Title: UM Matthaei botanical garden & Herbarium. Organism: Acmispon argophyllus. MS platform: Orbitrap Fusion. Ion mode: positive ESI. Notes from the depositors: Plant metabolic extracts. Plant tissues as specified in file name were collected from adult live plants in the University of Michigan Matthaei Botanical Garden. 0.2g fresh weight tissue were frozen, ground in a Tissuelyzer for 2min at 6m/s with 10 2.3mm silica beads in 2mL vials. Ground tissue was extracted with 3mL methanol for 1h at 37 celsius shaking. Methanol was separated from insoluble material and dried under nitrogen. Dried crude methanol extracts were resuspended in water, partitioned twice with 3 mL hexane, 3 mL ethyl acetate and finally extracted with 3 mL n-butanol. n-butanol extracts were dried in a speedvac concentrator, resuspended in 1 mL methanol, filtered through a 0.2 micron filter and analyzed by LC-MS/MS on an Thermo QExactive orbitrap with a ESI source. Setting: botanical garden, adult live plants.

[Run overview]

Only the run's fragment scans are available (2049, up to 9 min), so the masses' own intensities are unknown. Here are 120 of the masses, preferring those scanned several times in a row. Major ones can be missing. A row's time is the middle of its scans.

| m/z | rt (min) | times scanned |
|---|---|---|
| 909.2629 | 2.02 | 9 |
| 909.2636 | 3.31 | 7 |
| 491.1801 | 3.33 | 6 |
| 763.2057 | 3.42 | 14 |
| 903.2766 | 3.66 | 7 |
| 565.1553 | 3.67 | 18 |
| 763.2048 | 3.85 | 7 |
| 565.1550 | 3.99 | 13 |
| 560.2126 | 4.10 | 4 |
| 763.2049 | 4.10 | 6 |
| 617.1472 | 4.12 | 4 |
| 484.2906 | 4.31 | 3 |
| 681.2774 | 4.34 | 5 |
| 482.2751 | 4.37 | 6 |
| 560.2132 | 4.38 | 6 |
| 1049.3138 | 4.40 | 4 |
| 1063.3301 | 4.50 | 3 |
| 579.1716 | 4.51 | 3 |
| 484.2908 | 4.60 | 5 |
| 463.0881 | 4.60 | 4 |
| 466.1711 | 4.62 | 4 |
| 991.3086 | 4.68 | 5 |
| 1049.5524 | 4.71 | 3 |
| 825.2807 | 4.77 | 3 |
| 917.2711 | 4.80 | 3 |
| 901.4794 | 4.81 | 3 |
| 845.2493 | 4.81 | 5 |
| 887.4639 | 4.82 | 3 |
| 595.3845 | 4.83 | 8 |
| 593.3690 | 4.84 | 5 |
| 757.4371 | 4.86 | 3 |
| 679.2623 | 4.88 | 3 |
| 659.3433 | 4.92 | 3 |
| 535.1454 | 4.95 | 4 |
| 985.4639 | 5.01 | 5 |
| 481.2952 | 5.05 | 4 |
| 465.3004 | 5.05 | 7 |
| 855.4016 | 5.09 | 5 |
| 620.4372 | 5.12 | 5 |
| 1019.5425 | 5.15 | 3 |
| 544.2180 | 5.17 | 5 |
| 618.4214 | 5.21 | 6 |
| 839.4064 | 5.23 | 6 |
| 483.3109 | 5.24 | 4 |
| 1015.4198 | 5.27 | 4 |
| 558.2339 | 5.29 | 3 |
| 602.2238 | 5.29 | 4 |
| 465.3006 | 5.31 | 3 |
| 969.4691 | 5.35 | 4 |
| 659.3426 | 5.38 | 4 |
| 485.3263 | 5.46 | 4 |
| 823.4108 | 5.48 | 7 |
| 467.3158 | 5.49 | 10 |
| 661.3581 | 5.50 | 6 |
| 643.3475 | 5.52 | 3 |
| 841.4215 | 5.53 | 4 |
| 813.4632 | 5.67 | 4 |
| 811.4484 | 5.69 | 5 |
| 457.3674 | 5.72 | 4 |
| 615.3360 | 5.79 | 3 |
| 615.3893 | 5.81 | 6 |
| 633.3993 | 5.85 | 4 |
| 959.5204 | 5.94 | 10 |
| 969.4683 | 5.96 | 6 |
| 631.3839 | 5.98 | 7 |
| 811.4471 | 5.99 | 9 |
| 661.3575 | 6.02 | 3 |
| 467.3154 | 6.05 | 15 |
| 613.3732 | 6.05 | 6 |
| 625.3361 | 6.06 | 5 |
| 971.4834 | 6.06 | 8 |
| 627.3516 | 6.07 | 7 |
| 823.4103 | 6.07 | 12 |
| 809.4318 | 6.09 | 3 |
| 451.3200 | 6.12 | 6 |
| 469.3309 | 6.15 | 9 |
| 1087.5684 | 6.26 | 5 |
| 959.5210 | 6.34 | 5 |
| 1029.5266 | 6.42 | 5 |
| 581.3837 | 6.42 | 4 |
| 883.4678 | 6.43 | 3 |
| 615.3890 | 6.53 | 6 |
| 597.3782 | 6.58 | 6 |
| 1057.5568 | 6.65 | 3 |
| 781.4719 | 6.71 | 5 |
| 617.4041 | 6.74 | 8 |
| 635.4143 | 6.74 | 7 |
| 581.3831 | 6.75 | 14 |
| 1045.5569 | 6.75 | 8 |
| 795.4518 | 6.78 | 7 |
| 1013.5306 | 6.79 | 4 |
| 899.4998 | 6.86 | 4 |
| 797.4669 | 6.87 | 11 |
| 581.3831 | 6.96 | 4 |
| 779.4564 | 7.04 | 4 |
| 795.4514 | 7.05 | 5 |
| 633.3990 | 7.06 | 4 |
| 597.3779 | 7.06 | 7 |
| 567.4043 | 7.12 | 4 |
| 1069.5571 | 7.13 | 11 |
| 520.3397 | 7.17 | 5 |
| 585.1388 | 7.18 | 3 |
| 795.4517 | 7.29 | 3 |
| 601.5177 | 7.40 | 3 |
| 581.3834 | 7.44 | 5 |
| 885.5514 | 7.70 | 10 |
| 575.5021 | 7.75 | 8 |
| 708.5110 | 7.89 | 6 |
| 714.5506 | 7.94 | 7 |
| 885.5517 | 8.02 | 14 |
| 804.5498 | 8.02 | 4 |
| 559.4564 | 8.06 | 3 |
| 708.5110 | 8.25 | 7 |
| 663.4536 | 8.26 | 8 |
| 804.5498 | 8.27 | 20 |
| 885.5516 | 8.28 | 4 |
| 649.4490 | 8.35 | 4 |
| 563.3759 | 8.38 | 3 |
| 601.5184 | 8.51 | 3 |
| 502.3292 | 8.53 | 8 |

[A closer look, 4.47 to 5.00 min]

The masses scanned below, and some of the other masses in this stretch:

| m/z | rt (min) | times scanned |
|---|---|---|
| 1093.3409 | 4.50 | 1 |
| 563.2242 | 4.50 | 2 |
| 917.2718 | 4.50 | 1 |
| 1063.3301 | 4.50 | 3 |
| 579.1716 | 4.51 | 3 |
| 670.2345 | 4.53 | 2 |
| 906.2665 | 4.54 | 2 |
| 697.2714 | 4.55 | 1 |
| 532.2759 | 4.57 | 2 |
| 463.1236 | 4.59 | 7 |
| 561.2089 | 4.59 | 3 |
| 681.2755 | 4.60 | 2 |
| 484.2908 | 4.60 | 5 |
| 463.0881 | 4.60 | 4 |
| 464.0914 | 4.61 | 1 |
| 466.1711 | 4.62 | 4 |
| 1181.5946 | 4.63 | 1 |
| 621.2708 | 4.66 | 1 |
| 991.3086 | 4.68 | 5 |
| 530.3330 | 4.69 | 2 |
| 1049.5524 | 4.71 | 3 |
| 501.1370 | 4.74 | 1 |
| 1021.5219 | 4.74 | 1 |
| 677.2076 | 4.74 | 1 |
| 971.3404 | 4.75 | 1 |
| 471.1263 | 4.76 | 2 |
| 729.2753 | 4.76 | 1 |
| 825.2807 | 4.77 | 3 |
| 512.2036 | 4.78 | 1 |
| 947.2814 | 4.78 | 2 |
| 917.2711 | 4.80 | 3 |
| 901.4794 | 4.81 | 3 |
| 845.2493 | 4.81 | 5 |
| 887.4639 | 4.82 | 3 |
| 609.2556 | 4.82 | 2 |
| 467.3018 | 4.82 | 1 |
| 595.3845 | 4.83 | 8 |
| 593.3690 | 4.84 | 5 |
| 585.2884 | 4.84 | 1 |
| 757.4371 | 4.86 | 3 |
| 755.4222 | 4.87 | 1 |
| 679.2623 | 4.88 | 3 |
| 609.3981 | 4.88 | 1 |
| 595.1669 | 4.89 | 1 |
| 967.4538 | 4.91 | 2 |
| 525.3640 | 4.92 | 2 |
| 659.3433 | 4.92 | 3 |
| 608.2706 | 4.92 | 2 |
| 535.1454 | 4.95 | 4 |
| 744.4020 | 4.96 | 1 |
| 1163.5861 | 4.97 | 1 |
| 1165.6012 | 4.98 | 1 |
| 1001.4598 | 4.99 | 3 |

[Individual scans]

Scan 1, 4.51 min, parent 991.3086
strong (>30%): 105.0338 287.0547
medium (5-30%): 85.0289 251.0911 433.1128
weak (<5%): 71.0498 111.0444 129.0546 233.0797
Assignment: Composition C46H55O24+; not identified further. Estimated probability 1.00. Class: Flavonoids.
Peaks:
85.0289 C4H5O2+
105.0338 C7H5O+
129.0546 C6H9O3+
251.0911 C13H15O5+
287.0547 C15H11O6+
433.1128 C21H21O10+

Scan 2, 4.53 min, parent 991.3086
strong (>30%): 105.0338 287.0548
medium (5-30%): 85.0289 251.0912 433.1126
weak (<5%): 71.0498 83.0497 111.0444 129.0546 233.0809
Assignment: Composition C46H55O24+; not identified further. Estimated probability 1.00. Class: Flavonoids.
Peaks:
85.0289 C4H5O2+
105.0338 C7H5O+
251.0912 C13H15O5+
287.0548 C15H11O6+
433.1126 C21H21O10+

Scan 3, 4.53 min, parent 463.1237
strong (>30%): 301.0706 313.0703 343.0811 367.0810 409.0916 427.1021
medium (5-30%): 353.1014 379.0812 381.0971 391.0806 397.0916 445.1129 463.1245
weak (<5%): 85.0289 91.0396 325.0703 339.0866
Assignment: C22H22O11, seen as [M+H]+. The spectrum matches Isoscoparin, C1(CO)OC(c2c(O)cc3oc(-c4ccc(O)c(OC)c4)cc(=O)c3c2O)C(O)C(O)C1O (MSI level 2). The isomer Swertiajaponin (COc1cc2oc(-c3ccc(O)c(O)c3)cc(=O)c2c(O)c1C1OC(CO)C(O)C(O)C1O) fits about as well.
Peaks:
301.0706 C16H13O6+
313.0703 C17H13O6+
325.0703 C18H13O6+
339.0866 C19H15O6+
343.0811 C18H15O7+
353.1014 C20H17O6+
367.0810 C20H15O7+
379.0812 C21H15O7+
381.0971 C21H17O7+
391.0806 C22H15O7+
397.0916 C21H17O8+
409.0916 C22H17O8+
427.1021 C22H19O9+
445.1129 C22H21O10+
463.1245 C22H23O11+ (precursor)

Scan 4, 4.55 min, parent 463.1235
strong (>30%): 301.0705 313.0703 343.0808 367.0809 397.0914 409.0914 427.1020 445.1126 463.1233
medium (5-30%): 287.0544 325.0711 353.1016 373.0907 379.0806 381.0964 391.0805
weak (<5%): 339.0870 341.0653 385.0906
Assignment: Composition C22H23O11+; not identified further. Estimated probability 1.00. Class: Flavonoids.
Peaks:
287.0544 C15H11O6+
301.0705 C16H13O6+
313.0703 C17H13O6+
325.0711 C18H13O6+
343.0808 C18H15O7+
353.1016 C20H17O6+
367.0809 C20H15O7+
373.0907 C19H17O8+
379.0806 C21H15O7+
381.0964 C21H17O7+
391.0805 C22H15O7+
397.0914 C21H17O8+
409.0914 C22H17O8+
427.1020 C22H19O9+
445.1126 C22H21O10+
463.1233 C22H23O11+ (precursor)

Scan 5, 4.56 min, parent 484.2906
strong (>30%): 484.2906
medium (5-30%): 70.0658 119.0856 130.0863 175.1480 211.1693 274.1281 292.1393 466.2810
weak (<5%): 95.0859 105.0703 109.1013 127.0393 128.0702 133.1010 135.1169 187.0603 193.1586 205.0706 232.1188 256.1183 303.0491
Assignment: Composition C25H42NO8+; not identified further. Estimated probability 0.99.
Peaks:
70.0658 C4H8N+
95.0859 C7H11+
105.0703 C8H9+
109.1013 C8H13+
119.0856 C9H11+
127.0393 C6H7O3+
128.0702 C6H10NO2+
130.0863 C6H12NO2+
133.1010 C10H13+
135.1169 C10H15+
175.1480 C13H19+
187.0603 C8H11O5+
193.1586 C13H21O+
205.0706 C8H13O6+
211.1693 C13H23O2+
232.1188 C10H18NO5+
256.1183 C12H18NO5+
274.1281 C12H20NO6+
292.1393 C12H22NO7+
466.2810 C25H40NO7+
484.2906 C25H42NO8+ (precursor)

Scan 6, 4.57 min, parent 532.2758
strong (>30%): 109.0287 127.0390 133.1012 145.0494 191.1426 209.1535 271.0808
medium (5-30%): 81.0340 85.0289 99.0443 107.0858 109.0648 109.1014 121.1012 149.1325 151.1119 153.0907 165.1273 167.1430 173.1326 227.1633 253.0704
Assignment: Ion C25H42NO11+, likely [M+NH4]+ of C25H38O11; structure open. Estimated probability 0.99.
Peaks:
81.0340 C5H5O+
85.0289 C4H5O2+
99.0443 C5H7O2+
107.0858 C8H11+
109.0287 C6H5O2+
109.0648 C7H9O+
109.1014 C8H13+
121.1012 C9H13+
127.0390 C6H7O3+
133.1012 C10H13+
145.0494 C6H9O4+
151.1119 C10H15O+
153.0907 C9H13O2+
165.1273 C11H17O+
167.1430 C11H19O+
173.1326 C13H17+
191.1426 C13H19O+
209.1535 C13H21O2+
227.1633 C13H23O3+
253.0704 C12H13O6+
271.0808 C12H15O7+

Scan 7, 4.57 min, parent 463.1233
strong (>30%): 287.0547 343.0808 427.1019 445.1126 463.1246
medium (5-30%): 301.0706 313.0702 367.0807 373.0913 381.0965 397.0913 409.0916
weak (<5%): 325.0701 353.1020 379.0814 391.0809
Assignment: Composition C22H23O11+; not identified further. Estimated probability 1.00.
Peaks:
287.0547 C15H11O6+
301.0706 C16H13O6+
313.0702 C17H13O6+
325.0701 C18H13O6+
343.0808 C18H15O7+
353.1020 C20H17O6+
367.0807 C20H15O7+
373.0913 C19H17O8+
381.0965 C21H17O7+
397.0913 C21H17O8+
409.0916 C22H17O8+
427.1019 C22H19O9+
445.1126 C22H21O10+
463.1246 C22H23O11+ (precursor)

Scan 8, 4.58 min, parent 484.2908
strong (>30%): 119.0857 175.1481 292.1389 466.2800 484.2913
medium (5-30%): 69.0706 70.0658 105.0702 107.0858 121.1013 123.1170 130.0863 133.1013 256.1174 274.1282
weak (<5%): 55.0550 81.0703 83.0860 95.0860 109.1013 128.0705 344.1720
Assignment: Composition C25H42NO8+; not identified further. Estimated probability 0.99.
Peaks:
55.0550 C4H7+
69.0706 C5H9+
70.0658 C4H8N+
83.0860 C6H11+
95.0860 C7H11+
105.0702 C8H9+
107.0858 C8H11+
119.0857 C9H11+
121.1013 C9H13+
123.1170 C9H15+
130.0863 C6H12NO2+
133.1013 C10H13+
175.1481 C13H19+
256.1174 C12H18NO5+
274.1282 C12H20NO6+
292.1389 C12H22NO7+
344.1720 C16H26NO7+
466.2800 C25H40NO7+
484.2913 C25H42NO8+ (precursor)

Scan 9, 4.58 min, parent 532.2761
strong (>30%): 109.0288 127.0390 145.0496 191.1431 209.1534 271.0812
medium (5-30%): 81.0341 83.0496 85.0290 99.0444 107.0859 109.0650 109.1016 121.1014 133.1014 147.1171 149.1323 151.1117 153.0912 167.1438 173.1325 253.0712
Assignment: Ion C25H42NO11+, likely [M+NH4]+ of C25H38O11; structure open. Estimated probability 0.99.
Peaks:
81.0341 C5H5O+
83.0496 C5H7O+
85.0290 C4H5O2+
99.0444 C5H7O2+
107.0859 C8H11+
109.0288 C6H5O2+
109.0650 C7H9O+
109.1016 C8H13+
121.1014 C9H13+
127.0390 C6H7O3+
133.1014 C10H13+
145.0496 C6H9O4+
147.1171 C11H15+
151.1117 C10H15O+
153.0912 C9H13O2+
167.1438 C11H19O+
173.1325 C13H17+
191.1431 C13H19O+
209.1534 C13H21O2+
253.0712 C12H13O6+
271.0812 C12H15O7+

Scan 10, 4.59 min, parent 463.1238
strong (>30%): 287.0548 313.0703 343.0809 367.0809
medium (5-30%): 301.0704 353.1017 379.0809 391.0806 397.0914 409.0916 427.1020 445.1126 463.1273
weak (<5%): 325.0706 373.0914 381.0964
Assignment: Composition C22H23O11+; not identified further. Estimated probability 1.00.
Peaks:
287.0548 C15H11O6+
301.0704 C16H13O6+
313.0703 C17H13O6+
343.0809 C18H15O7+
353.1017 C20H17O6+
367.0809 C20H15O7+
379.0809 C21H15O7+
381.0964 C21H17O7+
391.0806 C22H15O7+
397.0914 C21H17O8+
409.0916 C22H17O8+
427.1020 C22H19O9+
445.1126 C22H21O10+
463.1273 C22H23O11+ (precursor)

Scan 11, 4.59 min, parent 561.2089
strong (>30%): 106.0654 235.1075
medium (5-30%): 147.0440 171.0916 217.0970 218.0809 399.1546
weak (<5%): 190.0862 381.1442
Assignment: Candidate ion formulas, none certain: C27H33N2O11+ 0.10. By mass alone: 171.0916 C11H11N2+, 106.0654 C7H8N+.

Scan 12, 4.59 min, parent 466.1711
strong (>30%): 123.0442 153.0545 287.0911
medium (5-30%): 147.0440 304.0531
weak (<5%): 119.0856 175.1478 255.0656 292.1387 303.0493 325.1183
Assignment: Ion C22H28NO10+, likely [M+NH4]+ of C22H24O10; structure open. Estimated probability 0.99. Class: Isoflavonoids.
Peaks:
123.0442 C7H7O2+
147.0440 C9H7O2+
153.0545 C8H9O3+
175.1478 C13H19+
287.0911 C16H15O5+

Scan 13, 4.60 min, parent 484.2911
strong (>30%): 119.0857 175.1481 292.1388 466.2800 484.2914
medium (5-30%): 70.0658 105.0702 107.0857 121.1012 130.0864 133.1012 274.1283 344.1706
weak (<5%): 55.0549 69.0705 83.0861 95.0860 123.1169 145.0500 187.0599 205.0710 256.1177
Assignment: Composition C25H42NO8+; not identified further. Estimated probability 0.99.
Peaks:
69.0705 C5H9+
70.0658 C4H8N+
83.0861 C6H11+
95.0860 C7H11+
105.0702 C8H9+
107.0857 C8H11+
119.0857 C9H11+
121.1012 C9H13+
123.1169 C9H15+
130.0864 C6H12NO2+
133.1012 C10H13+
175.1481 C13H19+
274.1283 C12H20NO6+
292.1388 C12H22NO7+
344.1706 C16H26NO7+
466.2800 C25H40NO7+
484.2914 C25H42NO8+ (precursor)

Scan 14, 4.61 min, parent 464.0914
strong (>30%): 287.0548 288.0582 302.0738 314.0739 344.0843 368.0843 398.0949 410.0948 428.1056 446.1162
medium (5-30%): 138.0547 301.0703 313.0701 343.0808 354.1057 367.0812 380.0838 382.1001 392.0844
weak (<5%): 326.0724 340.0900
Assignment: Tentative composition C21H19O12+. The selected precursor is its M+1 isotope peak.

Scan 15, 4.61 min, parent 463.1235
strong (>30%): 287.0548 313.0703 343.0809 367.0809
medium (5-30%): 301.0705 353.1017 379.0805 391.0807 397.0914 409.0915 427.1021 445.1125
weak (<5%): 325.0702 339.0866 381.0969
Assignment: Composition C22H23O11+; not identified further. Estimated probability 1.00. Class: Flavonoids.
Peaks:
287.0548 C15H11O6+
301.0705 C16H13O6+
313.0703 C17H13O6+
343.0809 C18H15O7+
353.1017 C20H17O6+
367.0809 C20H15O7+
379.0805 C21H15O7+
391.0807 C22H15O7+
397.0914 C21H17O8+
409.0915 C22H17O8+
427.1021 C22H19O9+
445.1125 C22H21O10+

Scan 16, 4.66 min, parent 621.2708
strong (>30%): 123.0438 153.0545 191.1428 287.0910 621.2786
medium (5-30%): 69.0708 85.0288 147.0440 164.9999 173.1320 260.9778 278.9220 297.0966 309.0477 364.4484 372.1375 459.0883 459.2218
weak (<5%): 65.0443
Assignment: By mass alone: 173.1320 C13H17+, 85.0288 C4H5O2+, 69.0708 C5H9+.

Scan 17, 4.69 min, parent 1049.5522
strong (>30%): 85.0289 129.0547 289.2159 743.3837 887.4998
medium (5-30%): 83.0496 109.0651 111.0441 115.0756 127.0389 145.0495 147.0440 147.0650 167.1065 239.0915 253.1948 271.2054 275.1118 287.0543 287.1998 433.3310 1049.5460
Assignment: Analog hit: Protodeltonin | CC(CCC1(O)OC2CC3C4CC=C5CC(OC6OC(CO)C(OC7OC(CO)C(O)C(O)C7O)C(O)C6OC6OC(C)C(O)C(O)C6O)CCC5(C)C4CCC3(C)C2C1C)COC1OC(CO)C(O)C(O)C1O | [M+H]+ | delta -15.9949 | -O. Formula C51H84O22, [M+H]+. Likely change: one oxygen fewer (a deoxy form). The scaffold is a hypothesis.
Peaks:
83.0496 C5H7O+
85.0289 C4H5O2+
109.0651 C7H9O+
111.0441 C6H7O2+
115.0756 C6H11O2+
127.0389 C6H7O3+
129.0547 C6H9O3+
145.0495 C6H9O4+
147.0650 C6H11O4+
167.1065 C10H15O2+
239.0915 C12H15O5+
253.1948 C19H25+
271.2054 C19H27O+
287.1998 C19H27O2+
289.2159 C19H29O2+
433.3310 C27H45O4+
743.3837 C37H59O15+
887.4998 C45H75O17+
1049.5460 C51H85O22+ (precursor)

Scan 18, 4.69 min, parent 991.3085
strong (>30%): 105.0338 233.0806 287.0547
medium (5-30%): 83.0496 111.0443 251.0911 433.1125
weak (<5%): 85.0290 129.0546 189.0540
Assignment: Composition C46H55O24+; not identified further. Estimated probability 1.00. Class: Flavonoids.
Peaks:
83.0496 C5H7O+
105.0338 C7H5O+
111.0443 C6H7O2+
233.0806 C13H13O4+
251.0911 C13H15O5+
287.0547 C15H11O6+
433.1125 C21H21O10+

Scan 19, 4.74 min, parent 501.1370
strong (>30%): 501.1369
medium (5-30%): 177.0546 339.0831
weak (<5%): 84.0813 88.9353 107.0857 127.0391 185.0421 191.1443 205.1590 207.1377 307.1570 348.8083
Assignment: Composition C23H26NaO11+; not identified further. Estimated probability 0.99.
Structure candidates for C23H26O11 [M+Na]+, most likely first:
COc1cc(C2Cc3cccc(O)c3C(=O)O2)cc(OC)c1OC1OC(CO)C(O)C(O)C1O (0.12)
COc1ccc(C(=O)C(=O)c2ccc(OC)c(OC3OC(CO)C(O)C(O)C3O)c2)cc1OC (0.04)
other (0.84)
Peaks:
107.0857 C8H11+
127.0391 C6H7O3+
177.0546 C10H9O3+
185.0421 C6H10NaO5+
191.1443 C13H19O+
205.1590 C14H21O+
207.1377 C13H19O2+
339.0831 C17H16NaO6+
501.1369 C23H26NaO11+ (precursor)

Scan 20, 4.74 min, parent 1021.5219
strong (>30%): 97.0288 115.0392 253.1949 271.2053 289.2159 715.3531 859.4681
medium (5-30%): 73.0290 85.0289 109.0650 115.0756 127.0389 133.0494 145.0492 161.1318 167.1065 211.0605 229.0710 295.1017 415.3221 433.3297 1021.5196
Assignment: Composition C49H81O22+; not identified further. Estimated probability 0.96. Class: Steroids and steroid derivatives.
Peaks:
73.0290 C3H5O2+
85.0289 C4H5O2+
97.0288 C5H5O2+
109.0650 C7H9O+
115.0392 C5H7O3+
115.0756 C6H11O2+
127.0389 C6H7O3+
133.0494 C5H9O4+
145.0492 C6H9O4+
161.1318 C12H17+
167.1065 C10H15O2+
211.0605 C10H11O5+
229.0710 C10H13O6+
253.1949 C19H25+
271.2053 C19H27O+
289.2159 C19H29O2+
295.1017 C11H19O9+
415.3221 C27H43O3+
433.3297 C27H45O4+
715.3531 C35H55O15+
859.4681 C43H71O17+
1021.5196 C49H81O22+ (precursor)

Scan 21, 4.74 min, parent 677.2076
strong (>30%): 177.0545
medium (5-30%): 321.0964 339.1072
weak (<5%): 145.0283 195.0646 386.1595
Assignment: helonioside A, COc1cc(C=CC(=O)OCC2OC(CO)(OC3OC(CO)C(O)C(O)C3O)C(OC(=O)C=Cc3ccc(O)c(OC)c3)C2O)ccc1O or a close isomer (C32H38O17, [M+H-H2O]+). Estimated probability 0.95. Class: Cinnamic acids and derivatives.
Peaks:
145.0283 C9H5O2+
177.0545 C10H9O3+
321.0964 C16H17O7+
339.1072 C16H19O8+

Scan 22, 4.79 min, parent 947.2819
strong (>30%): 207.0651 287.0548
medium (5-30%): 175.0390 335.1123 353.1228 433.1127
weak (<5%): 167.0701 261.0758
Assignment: Composition C44H51O23+; not identified further. Estimated probability 1.00. Class: Flavonoids.
Peaks:
175.0390 C10H7O3+
207.0651 C11H11O4+
287.0548 C15H11O6+
335.1123 C17H19O7+
353.1228 C17H21O8+
433.1127 C21H21O10+

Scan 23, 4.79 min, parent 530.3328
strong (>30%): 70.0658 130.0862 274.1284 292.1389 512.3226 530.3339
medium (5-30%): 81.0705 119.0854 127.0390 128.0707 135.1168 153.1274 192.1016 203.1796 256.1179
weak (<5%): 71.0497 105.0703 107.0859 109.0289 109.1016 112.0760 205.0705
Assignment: Tentative composition C27H48NO9+. Estimated probability 0.51.
Peaks:
70.0658 C4H8N+
81.0705 C6H9+
107.0859 C8H11+
109.1016 C8H13+
119.0854 C9H11+
127.0390 C6H7O3+
128.0707 C6H10NO2+
130.0862 C6H12NO2+
135.1168 C10H15+
153.1274 C10H17O+
192.1016 C11H14NO2+
203.1796 C15H23+
256.1179 C12H18NO5+
274.1284 C12H20NO6+
292.1389 C12H22NO7+
512.3226 C27H46NO8+
530.3339 C27H48NO9+ (precursor)

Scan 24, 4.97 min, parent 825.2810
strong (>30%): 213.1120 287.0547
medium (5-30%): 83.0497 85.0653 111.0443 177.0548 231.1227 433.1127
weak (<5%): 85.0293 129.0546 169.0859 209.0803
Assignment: Composition C38H49O20+; not identified further. Estimated probability 0.99.
Peaks:
83.0497 C5H7O+
85.0653 C5H9O+
111.0443 C6H7O2+
129.0546 C6H9O3+
177.0548 C10H9O3+
213.1120 C11H17O4+
231.1227 C11H19O5+
287.0547 C15H11O6+
433.1127 C21H21O10+

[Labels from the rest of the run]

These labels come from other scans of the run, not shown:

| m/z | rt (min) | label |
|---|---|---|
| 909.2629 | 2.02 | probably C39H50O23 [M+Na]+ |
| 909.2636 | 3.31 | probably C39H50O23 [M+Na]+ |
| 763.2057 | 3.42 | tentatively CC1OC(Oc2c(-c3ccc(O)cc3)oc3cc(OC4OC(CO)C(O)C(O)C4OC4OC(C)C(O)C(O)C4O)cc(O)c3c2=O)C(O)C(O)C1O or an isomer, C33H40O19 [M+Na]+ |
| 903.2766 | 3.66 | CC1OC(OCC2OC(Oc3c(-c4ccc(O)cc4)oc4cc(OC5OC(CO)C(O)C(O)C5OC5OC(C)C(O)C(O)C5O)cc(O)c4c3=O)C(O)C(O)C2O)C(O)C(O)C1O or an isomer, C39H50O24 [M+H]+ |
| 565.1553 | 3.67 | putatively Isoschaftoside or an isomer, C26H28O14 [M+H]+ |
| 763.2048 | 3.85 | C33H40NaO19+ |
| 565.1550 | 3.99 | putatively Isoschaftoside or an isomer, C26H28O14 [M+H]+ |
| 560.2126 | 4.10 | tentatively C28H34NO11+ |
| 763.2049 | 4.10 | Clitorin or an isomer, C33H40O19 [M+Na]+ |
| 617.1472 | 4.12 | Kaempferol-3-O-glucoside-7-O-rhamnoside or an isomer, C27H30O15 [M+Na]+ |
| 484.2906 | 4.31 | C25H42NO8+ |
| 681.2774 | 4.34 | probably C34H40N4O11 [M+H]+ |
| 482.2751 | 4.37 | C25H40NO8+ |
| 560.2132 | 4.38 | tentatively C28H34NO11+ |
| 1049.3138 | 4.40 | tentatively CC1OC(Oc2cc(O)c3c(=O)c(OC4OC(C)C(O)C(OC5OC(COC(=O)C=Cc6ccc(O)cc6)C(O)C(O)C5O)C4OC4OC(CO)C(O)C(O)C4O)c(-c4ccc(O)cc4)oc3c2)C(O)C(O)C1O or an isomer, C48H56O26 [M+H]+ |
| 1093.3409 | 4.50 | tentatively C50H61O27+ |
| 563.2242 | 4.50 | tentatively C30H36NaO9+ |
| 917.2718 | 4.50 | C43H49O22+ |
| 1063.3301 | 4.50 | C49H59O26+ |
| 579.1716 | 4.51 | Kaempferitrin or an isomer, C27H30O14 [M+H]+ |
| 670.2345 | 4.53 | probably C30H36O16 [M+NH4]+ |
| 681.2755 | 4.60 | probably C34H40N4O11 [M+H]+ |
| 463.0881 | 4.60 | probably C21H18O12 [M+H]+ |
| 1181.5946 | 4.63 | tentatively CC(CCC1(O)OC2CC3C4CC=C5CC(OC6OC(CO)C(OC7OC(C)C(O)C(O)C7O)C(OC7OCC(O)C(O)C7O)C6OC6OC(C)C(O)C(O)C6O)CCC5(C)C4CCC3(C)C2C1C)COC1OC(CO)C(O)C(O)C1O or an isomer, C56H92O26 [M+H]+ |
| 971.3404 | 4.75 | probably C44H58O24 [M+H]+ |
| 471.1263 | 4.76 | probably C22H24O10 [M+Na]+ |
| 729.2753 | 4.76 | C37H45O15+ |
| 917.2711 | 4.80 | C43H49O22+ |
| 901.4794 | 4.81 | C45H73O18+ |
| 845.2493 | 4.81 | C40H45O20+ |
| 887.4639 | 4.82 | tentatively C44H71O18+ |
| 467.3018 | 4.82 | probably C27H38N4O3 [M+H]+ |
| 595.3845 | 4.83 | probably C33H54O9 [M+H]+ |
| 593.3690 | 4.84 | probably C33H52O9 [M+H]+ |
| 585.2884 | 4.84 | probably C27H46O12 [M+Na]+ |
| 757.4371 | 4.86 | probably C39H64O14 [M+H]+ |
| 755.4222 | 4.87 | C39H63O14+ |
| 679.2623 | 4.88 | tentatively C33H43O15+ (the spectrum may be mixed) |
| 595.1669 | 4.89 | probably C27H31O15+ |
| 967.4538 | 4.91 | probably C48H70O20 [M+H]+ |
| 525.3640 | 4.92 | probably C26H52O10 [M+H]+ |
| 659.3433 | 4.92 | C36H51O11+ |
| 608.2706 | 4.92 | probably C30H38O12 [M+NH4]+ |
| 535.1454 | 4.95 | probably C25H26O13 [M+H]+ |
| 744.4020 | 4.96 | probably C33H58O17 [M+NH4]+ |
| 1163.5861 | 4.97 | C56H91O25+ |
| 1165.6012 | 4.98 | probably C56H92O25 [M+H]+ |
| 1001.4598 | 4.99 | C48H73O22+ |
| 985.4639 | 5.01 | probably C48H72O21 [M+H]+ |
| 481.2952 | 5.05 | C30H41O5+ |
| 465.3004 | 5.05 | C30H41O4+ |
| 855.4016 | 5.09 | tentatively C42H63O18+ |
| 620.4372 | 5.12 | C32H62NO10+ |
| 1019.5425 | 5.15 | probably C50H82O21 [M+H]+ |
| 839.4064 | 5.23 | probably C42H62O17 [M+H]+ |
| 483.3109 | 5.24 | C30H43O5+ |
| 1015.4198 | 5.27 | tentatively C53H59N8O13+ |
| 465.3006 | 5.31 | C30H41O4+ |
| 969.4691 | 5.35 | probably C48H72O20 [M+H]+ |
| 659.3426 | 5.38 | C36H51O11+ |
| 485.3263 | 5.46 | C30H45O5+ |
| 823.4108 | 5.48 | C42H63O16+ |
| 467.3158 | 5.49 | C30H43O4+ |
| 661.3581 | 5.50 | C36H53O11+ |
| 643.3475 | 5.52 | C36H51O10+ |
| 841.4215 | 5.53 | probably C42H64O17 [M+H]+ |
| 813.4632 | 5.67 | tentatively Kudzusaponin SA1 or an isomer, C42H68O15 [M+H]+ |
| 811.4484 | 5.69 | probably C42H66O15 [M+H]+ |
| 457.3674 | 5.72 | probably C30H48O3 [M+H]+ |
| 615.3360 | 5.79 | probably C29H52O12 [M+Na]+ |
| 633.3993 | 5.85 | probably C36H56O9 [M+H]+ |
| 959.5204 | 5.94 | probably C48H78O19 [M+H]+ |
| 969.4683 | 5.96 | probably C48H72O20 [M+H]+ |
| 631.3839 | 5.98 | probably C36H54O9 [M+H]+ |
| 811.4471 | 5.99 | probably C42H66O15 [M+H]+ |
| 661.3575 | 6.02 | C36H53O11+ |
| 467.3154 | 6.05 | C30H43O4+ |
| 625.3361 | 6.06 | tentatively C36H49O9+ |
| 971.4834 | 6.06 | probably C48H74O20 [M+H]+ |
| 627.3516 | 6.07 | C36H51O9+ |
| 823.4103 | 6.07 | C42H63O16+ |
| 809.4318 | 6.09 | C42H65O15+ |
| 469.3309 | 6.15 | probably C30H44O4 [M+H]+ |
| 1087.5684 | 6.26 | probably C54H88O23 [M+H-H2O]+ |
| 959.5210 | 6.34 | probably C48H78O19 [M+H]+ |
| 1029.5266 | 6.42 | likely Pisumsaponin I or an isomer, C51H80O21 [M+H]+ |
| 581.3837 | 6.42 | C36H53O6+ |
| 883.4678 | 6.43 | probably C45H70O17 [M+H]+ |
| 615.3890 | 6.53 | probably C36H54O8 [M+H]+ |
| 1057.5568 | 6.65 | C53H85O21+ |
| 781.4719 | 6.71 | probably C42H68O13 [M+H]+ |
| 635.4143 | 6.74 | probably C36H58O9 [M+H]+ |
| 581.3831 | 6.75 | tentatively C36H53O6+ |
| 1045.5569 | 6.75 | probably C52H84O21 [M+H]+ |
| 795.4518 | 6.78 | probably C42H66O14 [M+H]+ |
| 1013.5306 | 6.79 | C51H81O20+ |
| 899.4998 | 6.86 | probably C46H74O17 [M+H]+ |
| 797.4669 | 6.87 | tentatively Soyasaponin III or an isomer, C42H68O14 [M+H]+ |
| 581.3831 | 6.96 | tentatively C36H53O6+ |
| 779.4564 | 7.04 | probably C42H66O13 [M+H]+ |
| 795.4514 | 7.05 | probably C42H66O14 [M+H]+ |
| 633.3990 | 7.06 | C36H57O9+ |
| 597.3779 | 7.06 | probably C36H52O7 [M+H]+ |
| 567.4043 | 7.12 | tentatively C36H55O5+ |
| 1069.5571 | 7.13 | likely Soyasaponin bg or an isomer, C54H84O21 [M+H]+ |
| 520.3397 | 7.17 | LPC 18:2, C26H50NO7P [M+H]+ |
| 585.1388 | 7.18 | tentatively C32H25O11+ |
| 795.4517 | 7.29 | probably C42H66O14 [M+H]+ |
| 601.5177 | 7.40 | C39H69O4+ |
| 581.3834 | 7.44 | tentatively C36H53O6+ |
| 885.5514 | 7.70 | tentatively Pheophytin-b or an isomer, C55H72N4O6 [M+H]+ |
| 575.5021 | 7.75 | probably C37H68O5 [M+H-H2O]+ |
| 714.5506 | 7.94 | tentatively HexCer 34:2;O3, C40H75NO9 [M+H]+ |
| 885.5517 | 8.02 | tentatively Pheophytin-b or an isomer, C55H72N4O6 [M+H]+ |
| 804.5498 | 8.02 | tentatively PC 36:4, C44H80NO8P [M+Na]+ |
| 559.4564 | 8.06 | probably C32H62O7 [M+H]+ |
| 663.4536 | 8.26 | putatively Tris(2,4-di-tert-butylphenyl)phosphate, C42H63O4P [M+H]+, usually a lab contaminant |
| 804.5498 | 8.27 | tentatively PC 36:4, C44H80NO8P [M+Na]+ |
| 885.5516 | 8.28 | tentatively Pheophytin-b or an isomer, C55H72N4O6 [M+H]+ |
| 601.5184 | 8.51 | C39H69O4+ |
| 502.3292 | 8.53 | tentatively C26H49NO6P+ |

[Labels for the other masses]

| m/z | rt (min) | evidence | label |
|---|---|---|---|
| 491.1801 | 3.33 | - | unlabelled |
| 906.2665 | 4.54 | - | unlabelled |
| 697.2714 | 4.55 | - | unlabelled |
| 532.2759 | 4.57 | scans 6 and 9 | probably C25H38O11 [M+NH4]+ |
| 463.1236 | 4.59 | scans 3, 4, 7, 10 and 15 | putatively Isoscoparin or an isomer, C22H22O11 [M+H]+ |
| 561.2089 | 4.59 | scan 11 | unlabelled |
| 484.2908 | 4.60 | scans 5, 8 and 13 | C25H42NO8+ |
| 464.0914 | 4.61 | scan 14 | perhaps an isotope peak of C21H19O12+ |
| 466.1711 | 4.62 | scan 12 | probably C22H24O10 [M+NH4]+ |
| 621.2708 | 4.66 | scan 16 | unlabelled |
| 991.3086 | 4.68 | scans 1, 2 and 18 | C46H55O24+ |
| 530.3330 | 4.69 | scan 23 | tentatively C27H48NO9+ |
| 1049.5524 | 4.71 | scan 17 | probably C51H84O22 [M+H]+ |
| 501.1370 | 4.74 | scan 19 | C23H26NaO11+ |
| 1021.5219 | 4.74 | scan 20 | C49H81O22+ |
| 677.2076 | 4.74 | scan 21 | helonioside A or an isomer, C32H38O17 [M+H-H2O]+ |
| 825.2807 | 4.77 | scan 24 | C38H49O20+ |
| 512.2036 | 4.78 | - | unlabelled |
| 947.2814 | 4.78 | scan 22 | C44H51O23+ |
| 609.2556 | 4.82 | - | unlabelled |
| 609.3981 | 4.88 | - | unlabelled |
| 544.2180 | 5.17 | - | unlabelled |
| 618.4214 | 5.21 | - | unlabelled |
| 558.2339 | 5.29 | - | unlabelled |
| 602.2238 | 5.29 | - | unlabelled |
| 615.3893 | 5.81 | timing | probably [M+H-H2O]+ of the molecule that gives 633.3993 (C36H56O9) |
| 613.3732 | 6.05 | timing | probably [M+H-H2O]+ of the molecule that gives 631.3839 (C36H54O9) |
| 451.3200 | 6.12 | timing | probably [M+H-H2O]+ of the molecule that gives 469.3309 (C30H44O4) |
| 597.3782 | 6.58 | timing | probably [M+H-H2O]+ of the molecule that gives 615.3890 (C36H54O8) |
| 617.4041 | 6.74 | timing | probably [M+H-H2O]+ of the molecule that gives 635.4143 (C36H58O9) |
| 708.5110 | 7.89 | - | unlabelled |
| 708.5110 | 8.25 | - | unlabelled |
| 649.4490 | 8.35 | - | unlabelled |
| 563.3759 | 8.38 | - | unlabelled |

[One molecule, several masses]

- At 5.85 min, 2 masses probably come from one molecule, C36H56O9: 633.3993 [M+H]+ and 615.3893 [M+H-H2O]+.
- At 5.98 min, 2 masses probably come from one molecule, C36H54O9: 631.3839 [M+H]+ and 613.3732 [M+H-H2O]+.
- At 6.15 min, 2 masses probably come from one molecule, C30H44O4: 469.3309 [M+H]+ and 451.3200 [M+H-H2O]+.
- At 6.53 min, 2 masses probably come from one molecule, C36H54O8: 615.3890 [M+H]+ and 597.3782 [M+H-H2O]+.
- At 6.74 min, 2 masses probably come from one molecule, C36H58O9: 635.4143 [M+H]+ and 617.4041 [M+H-H2O]+.